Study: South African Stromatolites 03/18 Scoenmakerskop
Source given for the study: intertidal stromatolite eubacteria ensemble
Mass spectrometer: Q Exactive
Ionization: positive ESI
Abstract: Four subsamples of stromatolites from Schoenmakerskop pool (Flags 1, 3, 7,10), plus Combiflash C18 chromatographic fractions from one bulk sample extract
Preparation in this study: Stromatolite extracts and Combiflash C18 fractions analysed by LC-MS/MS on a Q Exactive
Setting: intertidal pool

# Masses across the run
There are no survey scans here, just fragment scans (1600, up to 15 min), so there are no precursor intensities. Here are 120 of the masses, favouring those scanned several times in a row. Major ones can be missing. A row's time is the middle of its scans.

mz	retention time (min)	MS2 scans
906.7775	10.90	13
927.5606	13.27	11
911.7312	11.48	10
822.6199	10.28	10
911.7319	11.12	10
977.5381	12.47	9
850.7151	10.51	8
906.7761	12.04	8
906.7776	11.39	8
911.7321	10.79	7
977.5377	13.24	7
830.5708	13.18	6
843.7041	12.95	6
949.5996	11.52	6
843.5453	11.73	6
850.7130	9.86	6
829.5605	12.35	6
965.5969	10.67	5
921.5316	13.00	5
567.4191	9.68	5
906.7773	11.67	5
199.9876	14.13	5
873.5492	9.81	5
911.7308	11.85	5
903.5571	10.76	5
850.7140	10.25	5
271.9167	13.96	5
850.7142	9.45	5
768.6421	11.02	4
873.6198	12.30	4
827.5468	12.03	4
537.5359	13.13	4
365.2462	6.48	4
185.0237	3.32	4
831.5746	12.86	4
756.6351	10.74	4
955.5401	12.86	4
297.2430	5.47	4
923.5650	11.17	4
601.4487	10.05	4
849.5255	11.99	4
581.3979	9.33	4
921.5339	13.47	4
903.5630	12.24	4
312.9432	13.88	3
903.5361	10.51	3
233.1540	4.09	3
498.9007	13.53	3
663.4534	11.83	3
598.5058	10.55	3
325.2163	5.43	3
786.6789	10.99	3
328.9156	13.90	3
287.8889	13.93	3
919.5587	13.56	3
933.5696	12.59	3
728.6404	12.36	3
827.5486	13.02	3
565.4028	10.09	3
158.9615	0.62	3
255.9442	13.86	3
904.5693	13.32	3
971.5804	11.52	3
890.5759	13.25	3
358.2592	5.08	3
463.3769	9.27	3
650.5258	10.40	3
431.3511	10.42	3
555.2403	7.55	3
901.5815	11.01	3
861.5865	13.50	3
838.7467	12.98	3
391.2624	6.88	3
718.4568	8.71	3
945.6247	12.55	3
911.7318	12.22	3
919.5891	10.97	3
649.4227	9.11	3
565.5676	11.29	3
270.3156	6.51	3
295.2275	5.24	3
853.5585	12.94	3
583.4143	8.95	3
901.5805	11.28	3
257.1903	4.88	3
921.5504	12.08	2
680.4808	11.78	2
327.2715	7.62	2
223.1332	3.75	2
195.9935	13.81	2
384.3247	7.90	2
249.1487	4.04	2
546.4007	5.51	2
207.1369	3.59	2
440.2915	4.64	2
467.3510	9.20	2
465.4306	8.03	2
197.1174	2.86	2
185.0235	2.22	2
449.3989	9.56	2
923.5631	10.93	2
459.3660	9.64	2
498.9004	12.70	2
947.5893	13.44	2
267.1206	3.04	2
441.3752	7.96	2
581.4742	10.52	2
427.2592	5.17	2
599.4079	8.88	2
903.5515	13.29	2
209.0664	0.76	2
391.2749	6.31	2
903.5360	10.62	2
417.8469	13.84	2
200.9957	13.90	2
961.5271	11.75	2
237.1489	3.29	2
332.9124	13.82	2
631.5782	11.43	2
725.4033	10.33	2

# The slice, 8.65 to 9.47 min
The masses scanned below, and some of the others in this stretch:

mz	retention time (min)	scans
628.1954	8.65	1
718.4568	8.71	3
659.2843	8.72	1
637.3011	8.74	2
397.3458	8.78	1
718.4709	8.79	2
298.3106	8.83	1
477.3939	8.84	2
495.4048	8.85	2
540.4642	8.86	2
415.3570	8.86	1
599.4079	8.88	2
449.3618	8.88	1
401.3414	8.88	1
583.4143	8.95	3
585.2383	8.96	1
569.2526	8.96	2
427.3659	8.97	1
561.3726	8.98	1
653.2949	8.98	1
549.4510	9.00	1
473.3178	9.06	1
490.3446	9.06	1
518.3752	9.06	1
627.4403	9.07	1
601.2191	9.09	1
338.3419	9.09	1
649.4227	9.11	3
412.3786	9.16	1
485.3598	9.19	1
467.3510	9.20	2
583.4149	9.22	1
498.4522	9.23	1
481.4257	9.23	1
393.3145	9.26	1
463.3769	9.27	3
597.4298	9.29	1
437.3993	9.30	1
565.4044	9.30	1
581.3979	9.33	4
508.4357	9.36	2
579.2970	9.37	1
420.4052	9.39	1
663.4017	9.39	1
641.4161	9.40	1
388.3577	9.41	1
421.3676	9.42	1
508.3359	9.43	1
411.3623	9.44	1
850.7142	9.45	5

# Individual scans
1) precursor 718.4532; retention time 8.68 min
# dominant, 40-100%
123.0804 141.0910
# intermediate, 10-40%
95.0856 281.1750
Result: Ranked ion formulas (unconfirmed): C40H64NO10+, score 0.76. Under C40H64NO10+: assigned ions: 281.1750 C16H25O4+, 141.0910 C8H13O2+, 123.0804 C8H11O+, 95.0856 C7H11+. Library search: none.

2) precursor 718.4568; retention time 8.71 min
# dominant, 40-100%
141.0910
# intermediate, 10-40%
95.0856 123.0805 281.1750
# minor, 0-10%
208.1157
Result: Fragments with one fitting formula: 141.0910 C8H13O2+, 123.0805 C8H11O+, 95.0856 C7H11+. Ranked ion formulas (unconfirmed): C37H68NO10S+, score 0.15. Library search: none.

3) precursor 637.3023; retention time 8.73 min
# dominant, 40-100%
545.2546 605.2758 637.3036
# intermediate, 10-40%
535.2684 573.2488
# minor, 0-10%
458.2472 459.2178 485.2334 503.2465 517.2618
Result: Ion C37H41N4O6+, likely [M+H]+ of C37H40N4O6; structure open. Likely class: Tetrapyrroles and derivatives.
Chance of each structure for C37H40N4O6 [M+H]+: C=Cc1c(C)c2cc3nc(c(CC(=O)OC)c4nc(cc5[nH]c(cc1[nH]2)c(C)c5CC)C(C)=C4C(=O)OC)C(=CCC(=O)OC)C3C 0.26; C=Cc1c(C)c2cc3nc(c(CCC(=O)OC)c4nc(cc5[nH]c(cc1[nH]2)c(C)c5CC)C(C)=C4C(=O)OC)C(CCC(=O)O)=C3C 0.03; something else 0.71
Assigned peaks: m/z 458.2472 C33H32NO+; m/z 545.2546 C34H33N4O3+; m/z 573.2488 C35H33N4O4+; m/z 605.2758 C36H37N4O5+; m/z 637.3036 precursor

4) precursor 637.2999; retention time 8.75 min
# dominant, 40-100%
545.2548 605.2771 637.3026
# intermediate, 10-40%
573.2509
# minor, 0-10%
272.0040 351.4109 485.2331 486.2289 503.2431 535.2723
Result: Ion C37H41N4O6+, likely [M+H]+ of C37H40N4O6; structure open. Likely class: Tetrapyrroles and derivatives.
Chance of each structure for C37H40N4O6 [M+H]+: C=Cc1c(C)c2cc3nc(c(CC(=O)OC)c4nc(cc5[nH]c(cc1[nH]2)c(C)c5CC)C(C)=C4C(=O)OC)C(=CCC(=O)OC)C3C 0.26; C=Cc1c(C)c2cc3nc(c(CCC(=O)OC)c4nc(cc5[nH]c(cc1[nH]2)c(C)c5CC)C(C)=C4C(=O)OC)C(CCC(=O)O)=C3C 0.03; something else 0.71
Assigned peaks: m/z 486.2289 C30H32NO5+; m/z 545.2548 C34H33N4O3+; m/z 573.2509 C35H33N4O4+; m/z 605.2771 C36H37N4O5+; m/z 637.3026 precursor

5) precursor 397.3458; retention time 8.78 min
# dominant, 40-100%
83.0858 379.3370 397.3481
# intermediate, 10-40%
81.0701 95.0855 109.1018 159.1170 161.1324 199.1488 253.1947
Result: Composition C28H45O+; not identified further. Likely class: Steroids and steroid derivatives.
Chance of each structure: CC(C)=C(C)CCC(C)C1CCC2C3=CC=C4CC(O)CCC4(C)C3CCC21C as [M+H]+ 0.17; CC(CCC(C)C(C)(C)O)C1CCC2C3=CC=C4CC(O)CCC4(C)C3CCC21C as [M+H-H2O]+ 0.09; something else 0.74
Assigned peaks: m/z 81.0701 C6H9+; m/z 83.0858 C6H11+; m/z 95.0855 C7H11+; m/z 109.1018 C8H13+; m/z 159.1170 C12H15+; m/z 161.1324 C12H17+; m/z 199.1488 C15H19+; m/z 253.1947 C19H25+; m/z 379.3370 C28H43+; m/z 397.3481 precursor

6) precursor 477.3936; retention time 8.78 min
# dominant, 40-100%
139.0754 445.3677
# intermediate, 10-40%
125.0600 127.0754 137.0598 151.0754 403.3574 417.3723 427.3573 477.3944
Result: Composition C30H53O4+; not identified further. Likely class: Prenol lipids.
Assigned peaks: m/z 125.0600 C7H9O2+; m/z 127.0754 C7H11O2+; m/z 137.0598 C8H9O2+; m/z 139.0754 C8H11O2+; m/z 151.0754 C9H11O2+; m/z 403.3574 C27H47O2+; m/z 417.3723 C28H49O2+; m/z 427.3573 C29H47O2+; m/z 445.3677 C29H49O3+; m/z 477.3944 precursor

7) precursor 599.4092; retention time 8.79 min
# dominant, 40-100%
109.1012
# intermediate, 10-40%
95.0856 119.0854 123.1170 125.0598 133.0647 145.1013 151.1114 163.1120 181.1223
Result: Ion formula probably C40H55O4+. Another ion of the same compound would help confirm this.
Assigned peaks: m/z 95.0856 C7H11+; m/z 109.1012 C8H13+; m/z 119.0854 C9H11+; m/z 123.1170 C9H15+; m/z 125.0598 C7H9O2+; m/z 133.0647 C9H9O+; m/z 145.1013 C11H13+; m/z 151.1114 C10H15O+; m/z 163.1120 C11H15O+; m/z 181.1223 C11H17O2+

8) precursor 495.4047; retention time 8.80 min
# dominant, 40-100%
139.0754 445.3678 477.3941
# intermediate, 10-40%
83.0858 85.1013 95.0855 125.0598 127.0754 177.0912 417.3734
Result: Composition C30H55O5+; not identified further.
Assigned peaks: m/z 83.0858 C6H11+; m/z 85.1013 C6H13+; m/z 95.0855 C7H11+; m/z 125.0598 C7H9O2+; m/z 127.0754 C7H11O2+; m/z 139.0754 C8H11O2+; m/z 177.0912 C11H13O2+; m/z 417.3734 C28H49O2+; m/z 445.3678 C29H49O3+; m/z 477.3941 C30H53O4+

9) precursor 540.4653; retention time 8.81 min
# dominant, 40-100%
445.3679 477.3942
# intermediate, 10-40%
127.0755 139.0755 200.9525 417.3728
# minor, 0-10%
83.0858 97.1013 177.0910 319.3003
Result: Fragments with one fitting formula: 127.0755 C7H11O2+, 97.1013 C7H13+, 83.0858 C6H11+. Ranked ion formulas (unconfirmed): C32H62NO5+, score 0.09. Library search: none.

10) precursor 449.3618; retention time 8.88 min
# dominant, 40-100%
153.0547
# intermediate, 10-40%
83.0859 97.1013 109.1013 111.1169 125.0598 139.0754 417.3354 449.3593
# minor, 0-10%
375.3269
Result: Ion formula probably C28H49O4+.
Assigned peaks: m/z 83.0859 C6H11+; m/z 97.1013 C7H13+; m/z 109.1013 C8H13+; m/z 111.1169 C8H15+; m/z 125.0598 C7H9O2+; m/z 139.0754 C8H11O2+; m/z 153.0547 C8H9O3+; m/z 375.3269 C25H43O2+; m/z 417.3354 C27H45O3+; m/z 449.3593 precursor

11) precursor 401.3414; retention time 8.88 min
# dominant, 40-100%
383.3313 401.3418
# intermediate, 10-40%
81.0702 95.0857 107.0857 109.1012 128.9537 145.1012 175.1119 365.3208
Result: Composition C27H45O2+; not identified further. Likely class: Steroids and steroid derivatives.
Assigned peaks: m/z 81.0702 C6H9+; m/z 95.0857 C7H11+; m/z 107.0857 C8H11+; m/z 109.1012 C8H13+; m/z 145.1012 C11H13+; m/z 175.1119 C12H15O+; m/z 365.3208 C27H41+; m/z 383.3313 C27H43O+; m/z 401.3418 precursor

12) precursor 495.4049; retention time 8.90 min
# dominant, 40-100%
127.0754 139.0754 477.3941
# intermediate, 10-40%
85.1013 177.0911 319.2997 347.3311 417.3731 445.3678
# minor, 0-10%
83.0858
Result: Composition C30H55O5+; not identified further.
Assigned peaks: m/z 83.0858 C6H11+; m/z 85.1013 C6H13+; m/z 127.0754 C7H11O2+; m/z 139.0754 C8H11O2+; m/z 177.0911 C11H13O2+; m/z 319.2997 C22H39O+; m/z 347.3311 C24H43O+; m/z 417.3731 C28H49O2+; m/z 445.3678 C29H49O3+; m/z 477.3941 C30H53O4+

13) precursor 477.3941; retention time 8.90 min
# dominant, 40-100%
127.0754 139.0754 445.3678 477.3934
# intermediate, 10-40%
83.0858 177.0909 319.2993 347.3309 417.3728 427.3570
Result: Composition C30H53O4+; not identified further.
Assigned peaks: m/z 83.0858 C6H11+; m/z 127.0754 C7H11O2+; m/z 139.0754 C8H11O2+; m/z 177.0909 C11H13O2+; m/z 319.2993 C22H39O+; m/z 347.3309 C24H43O+; m/z 417.3728 C28H49O2+; m/z 427.3570 C29H47O2+; m/z 445.3678 C29H49O3+; m/z 477.3934 precursor

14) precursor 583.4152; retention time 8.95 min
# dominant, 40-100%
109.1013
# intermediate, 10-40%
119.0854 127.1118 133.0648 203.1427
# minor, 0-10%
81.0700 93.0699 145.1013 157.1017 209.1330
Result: Composition C40H55O3+; not identified further. Likely class: Prenol lipids.
Assigned peaks: m/z 81.0700 C6H9+; m/z 93.0699 C7H9+; m/z 109.1013 C8H13+; m/z 119.0854 C9H11+; m/z 127.1118 C8H15O+; m/z 133.0648 C9H9O+; m/z 145.1013 C11H13+; m/z 157.1017 C12H13+; m/z 203.1427 C14H19O+; m/z 209.1330 C16H17+

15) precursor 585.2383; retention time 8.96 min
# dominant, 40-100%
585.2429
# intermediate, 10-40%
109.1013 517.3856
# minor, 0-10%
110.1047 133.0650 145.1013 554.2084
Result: Fragments with one fitting formula: 145.1013 C11H13+, 109.1013 C8H13+. No confident formula. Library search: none.

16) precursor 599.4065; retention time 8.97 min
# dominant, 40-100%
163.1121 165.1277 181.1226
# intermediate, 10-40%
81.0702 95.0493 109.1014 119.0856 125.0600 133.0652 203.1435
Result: Fragments with one fitting formula: 165.1277 C11H17O+, 163.1121 C11H15O+, 125.0600 C7H9O2+, 119.0856 C9H11+, 109.1014 C8H13+, 95.0493 C6H7O+, 81.0702 C6H9+. No confident formula. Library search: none.

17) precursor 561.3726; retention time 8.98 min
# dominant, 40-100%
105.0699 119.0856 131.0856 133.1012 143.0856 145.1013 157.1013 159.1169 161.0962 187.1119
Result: Ion formula probably C40H49O2+. Likely class: Prenol lipids.
Assigned peaks: m/z 105.0699 C8H9+; m/z 119.0856 C9H11+; m/z 131.0856 C10H11+; m/z 133.1012 C10H13+; m/z 143.0856 C11H11+; m/z 145.1013 C11H13+; m/z 157.1013 C12H13+; m/z 159.1169 C12H15+; m/z 161.0962 C11H13O+; m/z 187.1119 C13H15O+

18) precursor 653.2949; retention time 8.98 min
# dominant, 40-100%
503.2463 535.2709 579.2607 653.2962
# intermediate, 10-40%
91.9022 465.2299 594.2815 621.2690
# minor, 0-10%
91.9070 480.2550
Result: Ion C37H41N4O7+, likely [M+H]+ of C37H40N4O7; structure open. Likely class: Tetrapyrroles and derivatives.
Chance of each structure for C37H40N4O7 [M+H]+: C=Cc1c(C)c2cc3nc(c4c5nc(cc6[nH]c(cc1[nH]2)c(C)c6CC)C(C)=C5C(=O)OC4(OC)C(=O)OC)C(CCC(=O)OC)C3C 0.22; C=Cc1c2[nH]c(c1C)C=C1N=C(C(=C(O)C(=O)OC)C3=NC(=CC4=NC(=C2)C(C)=C4CC)C(C)=C3C(=O)OC)C(CCC(=O)OC)C1C 0.22; CCC1=C(C=O)c2cc3[nH]c(cc4nc(c5c6[nH]c(cc1n2)c(C)c6C(=O)C5(OC)C(=O)OC)C(CCC(=O)OC)C4C)c(C)c3CC (in silico) 0.03; something else 0.53
Assigned peaks: m/z 465.2299 C29H29N4O2+; m/z 480.2550 C32H34NO3+; m/z 579.2607 C34H35N4O5+; m/z 594.2815 C35H38N4O5+•; m/z 621.2690 C36H37N4O6+; m/z 653.2962 precursor

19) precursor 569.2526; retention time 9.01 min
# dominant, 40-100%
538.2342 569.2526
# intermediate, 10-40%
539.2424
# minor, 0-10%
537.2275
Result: Neutral losses: CH2O to 539.2424. Ranked ion formulas (unconfirmed): C35H37O7+, score 0.16. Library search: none.

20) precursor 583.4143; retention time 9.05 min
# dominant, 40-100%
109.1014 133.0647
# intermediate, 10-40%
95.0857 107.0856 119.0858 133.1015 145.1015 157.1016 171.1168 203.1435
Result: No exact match. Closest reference: Canthaxanthin (Euglenanone), CC(C=CC=C(C)C=CC1=C(C)C(=O)CCC1(C)C)=CC=CC=C(C)C=CC=C(C)C=CC1=C(C)C(=O)CCC1(C)C ([M+H]+ 565.4040), shifted by +18.0106 (+H2O). That gives C40H55O3+. The scaffold is a hypothesis.
Assigned peaks: m/z 95.0857 C7H11+; m/z 107.0856 C8H11+; m/z 109.1014 C8H13+; m/z 119.0858 C9H11+; m/z 133.0647 C9H9O+; m/z 133.1015 C10H13+; m/z 145.1015 C11H13+; m/z 157.1016 C12H13+; m/z 171.1168 C13H15+; m/z 203.1435 C14H19O+

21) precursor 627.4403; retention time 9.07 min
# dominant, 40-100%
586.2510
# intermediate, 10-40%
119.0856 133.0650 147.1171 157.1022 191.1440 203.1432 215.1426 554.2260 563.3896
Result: Fragments with one fitting formula: 147.1171 C11H15+, 119.0856 C9H11+. No confident formula. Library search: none.

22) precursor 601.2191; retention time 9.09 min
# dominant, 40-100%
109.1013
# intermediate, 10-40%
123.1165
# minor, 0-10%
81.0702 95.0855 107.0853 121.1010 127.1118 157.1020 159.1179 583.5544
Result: Fragments with one fitting formula: 157.1020 C12H13+, 127.1118 C8H15O+, 123.1165 C9H15+, 121.1010 C9H13+, 109.1013 C8H13+, 107.0853 C8H11+, 81.0702 C6H9+. No confident formula. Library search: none.

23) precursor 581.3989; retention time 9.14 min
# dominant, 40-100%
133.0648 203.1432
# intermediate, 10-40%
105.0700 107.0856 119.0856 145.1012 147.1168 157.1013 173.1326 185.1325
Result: Composition C40H53O3+; not identified further. Likely class: Prenol lipids.
Assigned peaks: m/z 105.0700 C8H9+; m/z 107.0856 C8H11+; m/z 119.0856 C9H11+; m/z 133.0648 C9H9O+; m/z 145.1012 C11H13+; m/z 147.1168 C11H15+; m/z 157.1013 C12H13+; m/z 173.1326 C13H17+; m/z 185.1325 C14H17+; m/z 203.1432 C14H19O+

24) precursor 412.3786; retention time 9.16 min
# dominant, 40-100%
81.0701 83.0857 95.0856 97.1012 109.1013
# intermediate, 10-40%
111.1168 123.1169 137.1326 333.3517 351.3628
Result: Composition C25H50NO3+; not identified further.
Assigned peaks: m/z 81.0701 C6H9+; m/z 83.0857 C6H11+; m/z 95.0856 C7H11+; m/z 97.1012 C7H13+; m/z 109.1013 C8H13+; m/z 111.1168 C8H15+; m/z 123.1169 C9H15+; m/z 137.1326 C10H17+; m/z 333.3517 C24H45+; m/z 351.3628 C24H47O+

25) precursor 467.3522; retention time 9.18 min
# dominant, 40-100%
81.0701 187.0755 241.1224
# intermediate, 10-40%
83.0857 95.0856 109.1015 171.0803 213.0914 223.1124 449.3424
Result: Composition C31H47O3+; not identified further. Likely class: Prenol lipids.
Assigned peaks: m/z 81.0701 C6H9+; m/z 83.0857 C6H11+; m/z 95.0856 C7H11+; m/z 109.1015 C8H13+; m/z 171.0803 C12H11O+; m/z 187.0755 C12H11O2+; m/z 213.0914 C14H13O2+; m/z 223.1124 C16H15O+; m/z 241.1224 C16H17O2+; m/z 449.3424 C31H45O2+

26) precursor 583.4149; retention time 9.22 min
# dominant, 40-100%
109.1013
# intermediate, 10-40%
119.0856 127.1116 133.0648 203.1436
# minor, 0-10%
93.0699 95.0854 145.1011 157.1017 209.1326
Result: Composition C40H55O3+; not identified further. Likely class: Prenol lipids.
Assigned peaks: m/z 93.0699 C7H9+; m/z 95.0854 C7H11+; m/z 109.1013 C8H13+; m/z 119.0856 C9H11+; m/z 127.1116 C8H15O+; m/z 133.0648 C9H9O+; m/z 145.1011 C11H13+; m/z 157.1017 C12H13+; m/z 203.1436 C14H19O+; m/z 209.1326 C16H17+

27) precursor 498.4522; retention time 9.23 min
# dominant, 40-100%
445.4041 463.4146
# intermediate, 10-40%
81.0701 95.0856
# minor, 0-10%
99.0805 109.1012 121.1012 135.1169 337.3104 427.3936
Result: Ion C30H60NO4+, likely [M+NH4]+ of C30H56O4; structure open. Likely class: Fatty Acyls.
Chance of each structure for C30H56O4 [M+NH4]+: CCCCCC(=O)CCCC(=O)CCCCCCCCCCCCCCCCCCCC(=O)O (in silico) 0.07; CCCCCCCCCCCCCCCCC(C)C1OC1CC1CC1CC(O)C(CC)C(=O)O 0.03; something else 0.90
Assigned peaks: m/z 81.0701 C6H9+; m/z 95.0856 C7H11+; m/z 99.0805 C6H11O+; m/z 109.1012 C8H13+; m/z 121.1012 C9H13+; m/z 135.1169 C10H15+; m/z 337.3104 C22H41O2+; m/z 427.3936 C30H51O+; m/z 445.4041 C30H53O2+; m/z 463.4146 C30H55O3+

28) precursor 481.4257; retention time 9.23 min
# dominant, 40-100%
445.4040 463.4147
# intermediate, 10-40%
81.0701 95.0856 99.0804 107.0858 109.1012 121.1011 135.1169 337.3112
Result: Elutes with scan 27, and the two masses fit one molecule, C30H56O4, as [M+NH4]+ there and [M+H]+ here. The ion is then C30H57O4+.
Assigned peaks: m/z 81.0701 C6H9+; m/z 95.0856 C7H11+; m/z 99.0804 C6H11O+; m/z 107.0858 C8H11+; m/z 109.1012 C8H13+; m/z 121.1011 C9H13+; m/z 135.1169 C10H15+; m/z 337.3112 C22H41O2+; m/z 445.4040 C30H53O2+; m/z 463.4147 C30H55O3+

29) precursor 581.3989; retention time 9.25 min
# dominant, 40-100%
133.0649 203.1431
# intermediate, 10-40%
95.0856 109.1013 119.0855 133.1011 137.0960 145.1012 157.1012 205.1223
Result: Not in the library, but it fragments like Canthaxanthin (Euglenanone) (CC(C=CC=C(C)C=CC1=C(C)C(=O)CCC1(C)C)=CC=CC=C(C)C=CC=C(C)C=CC1=C(C)C(=O)CCC1(C)C) offset by +15.9949 = +O. Likely C40H52O3, observed as [M+H]+. Likely change: an extra oxygen (hydroxylated or oxidized form). The scaffold is a hypothesis.
Assigned peaks: m/z 95.0856 C7H11+; m/z 109.1013 C8H13+; m/z 119.0855 C9H11+; m/z 133.0649 C9H9O+; m/z 133.1011 C10H13+; m/z 137.0960 C9H13O+; m/z 145.1012 C11H13+; m/z 157.1012 C12H13+; m/z 203.1431 C14H19O+

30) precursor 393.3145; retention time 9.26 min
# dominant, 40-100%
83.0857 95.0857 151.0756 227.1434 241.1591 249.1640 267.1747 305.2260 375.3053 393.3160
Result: Composition C28H41O+; not identified further.
Assigned peaks: m/z 83.0857 C6H11+; m/z 95.0857 C7H11+; m/z 227.1434 C16H19O+; m/z 241.1591 C17H21O+; m/z 249.1640 C19H21+; m/z 267.1747 C19H23O+; m/z 305.2260 C23H29+; m/z 375.3053 C28H39+; m/z 393.3160 precursor

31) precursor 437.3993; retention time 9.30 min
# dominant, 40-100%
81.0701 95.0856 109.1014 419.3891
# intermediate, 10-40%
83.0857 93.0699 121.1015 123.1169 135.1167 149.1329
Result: Composition C28H53O3+; not identified further.
Assigned peaks: m/z 81.0701 C6H9+; m/z 83.0857 C6H11+; m/z 93.0699 C7H9+; m/z 95.0856 C7H11+; m/z 109.1014 C8H13+; m/z 121.1015 C9H13+; m/z 123.1169 C9H15+; m/z 135.1167 C10H15+; m/z 149.1329 C11H17+; m/z 419.3891 C28H51O2+

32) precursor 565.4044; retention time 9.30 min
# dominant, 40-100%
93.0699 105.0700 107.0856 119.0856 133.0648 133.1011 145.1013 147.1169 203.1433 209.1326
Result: C40H52O2, [M+H]+: Canthaxanthin (Euglenanone) or an isomer (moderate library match). CC(C=CC=C(C)C=CC1=C(C)C(=O)CCC1(C)C)=CC=CC=C(C)C=CC=C(C)C=CC1=C(C)C(=O)CCC1(C)C.
Assigned peaks: m/z 93.0699 C7H9+; m/z 105.0700 C8H9+; m/z 107.0856 C8H11+; m/z 119.0856 C9H11+; m/z 133.0648 C9H9O+; m/z 133.1011 C10H13+; m/z 145.1013 C11H13+; m/z 147.1169 C11H15+; m/z 203.1433 C14H19O+; m/z 209.1326 C16H17+

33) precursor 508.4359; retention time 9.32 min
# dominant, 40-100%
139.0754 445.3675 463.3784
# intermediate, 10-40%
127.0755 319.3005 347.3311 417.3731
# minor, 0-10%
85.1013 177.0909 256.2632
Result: Ion formula probably C31H58NO4+.
Assigned peaks: m/z 85.1013 C6H13+; m/z 127.0755 C7H11O2+; m/z 139.0754 C8H11O2+; m/z 177.0909 C11H13O2+; m/z 256.2632 C16H34NO+; m/z 319.3005 C22H39O+; m/z 347.3311 C24H43O+; m/z 417.3731 C28H49O2+; m/z 445.3675 C29H49O3+; m/z 463.3784 C29H51O4+

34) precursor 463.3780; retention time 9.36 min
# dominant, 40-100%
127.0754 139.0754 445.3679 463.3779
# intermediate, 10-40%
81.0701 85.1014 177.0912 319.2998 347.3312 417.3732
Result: Composition C29H51O4+; not identified further.
Assigned peaks: m/z 81.0701 C6H9+; m/z 85.1014 C6H13+; m/z 127.0754 C7H11O2+; m/z 139.0754 C8H11O2+; m/z 177.0912 C11H13O2+; m/z 319.2998 C22H39O+; m/z 347.3312 C24H43O+; m/z 417.3732 C28H49O2+; m/z 445.3679 C29H49O3+; m/z 463.3779 precursor

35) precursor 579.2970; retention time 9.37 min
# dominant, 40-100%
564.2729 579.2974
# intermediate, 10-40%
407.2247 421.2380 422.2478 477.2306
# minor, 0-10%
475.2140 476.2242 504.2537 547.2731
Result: Ion C35H39N4O4+, likely [M+H]+ of C35H38N4O4; structure open. Likely class: Tetrapyrroles and derivatives.
Chance of each structure for C35H38N4O4 [M+H]+: CCC1=C(C)C2=NC1=CC1=C(C)C3=C(O)CC(=C4NC(=C(C)C5=NC(=C2)C(C(C)=O)=C5C)C(C)C4CCC(=O)OC)C3=N1 0.13; CCC(O)=C1C2=NC(=C1C)C=C1NC(=C3CC(=O)C4=C(C)C(=CC5=NC(=C2)C(C)=C5CC)N=C34)C(CCC(=O)OC)C1C 0.06; something else 0.81
Assigned peaks: m/z 422.2478 C30H32NO+; m/z 475.2140 C30H27N4O2+; m/z 476.2242 C32H30NO3+; m/z 504.2537 C34H34NO3+; m/z 547.2731 C34H35N4O3+; m/z 564.2729 C34H36N4O4+•; m/z 579.2974 precursor

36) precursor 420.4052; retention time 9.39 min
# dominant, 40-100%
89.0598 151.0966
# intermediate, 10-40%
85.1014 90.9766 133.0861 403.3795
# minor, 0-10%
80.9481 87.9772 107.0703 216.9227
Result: Tentatively 2-[2-(2-octadecoxyethoxy)ethoxy]ethanol, CCCCCCCCCCCCCCCCCCOCCOCCOCCO or a related isomer (C24H50O4, [M+NH4]+). Likely class: Organooxygen compounds.
Assigned peaks: m/z 85.1014 C6H13+; m/z 107.0703 C4H11O3+; m/z 151.0966 C6H15O4+; m/z 403.3795 C24H51O4+

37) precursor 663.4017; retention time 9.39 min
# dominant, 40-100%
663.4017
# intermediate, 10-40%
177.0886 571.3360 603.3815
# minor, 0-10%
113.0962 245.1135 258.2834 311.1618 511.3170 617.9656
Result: Ion C42H56NaO5+, likely [M+Na]+ of C42H56O5; structure open.
Chance of each structure for C42H56O5 [M+Na]+: Crassostreaxanthin A acetate, CC(=O)CC1CC(C)C(C)(CC(=O)C(C)=CC=CC(C)=CC=CC=C(C)C=CC=C(C)C#CC2=C(C)CC(OC(C)=O)CC2(C)C)O1 0.33; something else 0.67
Assigned peaks: m/z 113.0962 C7H13O+; m/z 177.0886 C9H14NaO2+; m/z 311.1618 C18H24NaO3+; m/z 511.3170 C33H44NaO3+; m/z 603.3815 C40H52NaO3+; m/z 663.4017 precursor

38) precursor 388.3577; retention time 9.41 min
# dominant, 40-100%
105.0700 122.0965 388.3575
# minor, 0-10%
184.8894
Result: C26H45NO, [M+H]+, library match (level 2). SMILES CCCCCCCCCCCCCCCCCC(=O)NCCc1ccccc1 Chain, branch and double-bond positions are not determined.
Assigned peaks: m/z 105.0700 C8H9+; m/z 122.0965 C8H12N+; m/z 388.3575 precursor

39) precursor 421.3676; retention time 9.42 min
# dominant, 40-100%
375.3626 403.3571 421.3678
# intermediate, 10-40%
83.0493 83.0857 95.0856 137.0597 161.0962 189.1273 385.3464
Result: Composition C27H49O3+; not identified further.
Assigned peaks: m/z 83.0493 C5H7O+; m/z 83.0857 C6H11+; m/z 95.0856 C7H11+; m/z 137.0597 C8H9O2+; m/z 161.0962 C11H13O+; m/z 189.1273 C13H17O+; m/z 375.3626 C26H47O+; m/z 385.3464 C27H45O+; m/z 403.3571 C27H47O2+; m/z 421.3678 precursor

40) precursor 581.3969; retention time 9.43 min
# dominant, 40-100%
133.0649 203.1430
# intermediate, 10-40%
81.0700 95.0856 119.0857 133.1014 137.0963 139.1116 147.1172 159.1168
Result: Composition C40H53O3+; not identified further. Likely class: Prenol lipids.
Assigned peaks: m/z 81.0700 C6H9+; m/z 95.0856 C7H11+; m/z 119.0857 C9H11+; m/z 133.0649 C9H9O+; m/z 133.1014 C10H13+; m/z 137.0963 C9H13O+; m/z 139.1116 C9H15O+; m/z 147.1172 C11H15+; m/z 159.1168 C12H15+; m/z 203.1430 C14H19O+

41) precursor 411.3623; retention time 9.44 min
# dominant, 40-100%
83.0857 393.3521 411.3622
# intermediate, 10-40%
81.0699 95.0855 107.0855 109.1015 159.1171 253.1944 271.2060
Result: Composition C29H47O+; not identified further. Likely class: Steroids and steroid derivatives.
Assigned peaks: m/z 81.0699 C6H9+; m/z 83.0857 C6H11+; m/z 95.0855 C7H11+; m/z 107.0855 C8H11+; m/z 109.1015 C8H13+; m/z 159.1171 C12H15+; m/z 253.1944 C19H25+; m/z 271.2060 C19H27O+; m/z 393.3521 C29H45+; m/z 411.3622 precursor

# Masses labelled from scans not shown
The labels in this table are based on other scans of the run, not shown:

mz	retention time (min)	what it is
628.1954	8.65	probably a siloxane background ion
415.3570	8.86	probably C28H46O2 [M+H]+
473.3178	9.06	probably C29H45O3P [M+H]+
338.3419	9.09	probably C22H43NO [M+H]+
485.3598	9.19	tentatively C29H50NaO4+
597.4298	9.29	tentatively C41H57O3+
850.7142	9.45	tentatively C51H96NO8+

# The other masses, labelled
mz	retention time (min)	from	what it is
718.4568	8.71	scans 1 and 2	unknown
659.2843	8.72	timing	probably [M+Na]+ of the molecule that gives 637.3011 (C37H40N4O6)
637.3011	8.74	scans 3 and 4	probably C37H40N4O6 [M+H]+
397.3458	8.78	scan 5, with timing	probably [M+H-H2O]+ of the molecule that gives 415.3570 (C28H46O2)
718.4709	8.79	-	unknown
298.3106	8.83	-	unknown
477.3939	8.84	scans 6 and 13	C30H53O4+
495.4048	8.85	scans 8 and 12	C30H55O5+
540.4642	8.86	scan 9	unknown
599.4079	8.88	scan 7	tentatively C40H55O4+
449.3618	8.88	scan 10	tentatively C28H49O4+
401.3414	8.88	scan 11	C27H45O2+
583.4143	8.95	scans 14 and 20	C40H55O3+
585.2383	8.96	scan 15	unknown
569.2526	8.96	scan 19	unknown
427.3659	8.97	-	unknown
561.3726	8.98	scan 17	tentatively C40H49O2+
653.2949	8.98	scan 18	probably C37H40N4O7 [M+H]+
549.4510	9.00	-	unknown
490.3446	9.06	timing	probably [M+NH4]+ of the molecule that gives 473.3178 (C29H45O3P)
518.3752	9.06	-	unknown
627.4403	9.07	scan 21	unknown
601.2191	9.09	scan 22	unknown
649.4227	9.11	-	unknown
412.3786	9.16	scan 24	C25H50NO3+
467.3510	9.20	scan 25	C31H47O3+
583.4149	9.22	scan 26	C40H55O3+
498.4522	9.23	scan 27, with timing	probably [M+NH4]+ of the molecule that gives 481.4257 (C30H56O4)
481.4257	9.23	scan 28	probably C30H56O4 [M+H]+
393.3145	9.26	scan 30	C28H41O+
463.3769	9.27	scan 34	C29H51O4+
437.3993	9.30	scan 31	C28H53O3+
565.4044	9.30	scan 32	tentatively Canthaxanthin (Euglenanone) or an isomer, C40H52O2 [M+H]+
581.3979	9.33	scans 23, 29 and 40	probably C40H52O3 [M+H]+
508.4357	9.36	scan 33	tentatively C31H58NO4+
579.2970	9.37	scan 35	probably C35H38N4O4 [M+H]+
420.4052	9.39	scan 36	tentatively 2-[2-(2-octadecoxyethoxy)ethoxy]ethanol or an isomer, C24H50O4 [M+NH4]+, usually a lab contaminant
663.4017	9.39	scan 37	probably C42H56O5 [M+Na]+
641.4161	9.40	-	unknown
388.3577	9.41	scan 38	putatively CCCCCCCCCCCCCCCCCC(=O)NCCc1ccccc1 or an isomer, C26H45NO [M+H]+
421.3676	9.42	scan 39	C27H49O3+
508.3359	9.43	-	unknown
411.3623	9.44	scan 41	C29H47O+

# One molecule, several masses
- At 8.74 min, 2 masses probably come from one molecule, C37H40N4O6: 637.3011 [M+H]+ and 659.2843 [M+Na]+.
- At 8.86 min, 2 masses probably come from one molecule, C28H46O2: 415.3570 [M+H]+ and 397.3458 [M+H-H2O]+.
- At 9.06 min, 2 masses probably come from one molecule, C29H45O3P: 473.3178 [M+H]+ and 490.3446 [M+NH4]+.
- At 9.23 min, 2 masses probably come from one molecule, C30H56O4: 481.4257 [M+H]+ and 498.4522 [M+NH4]+.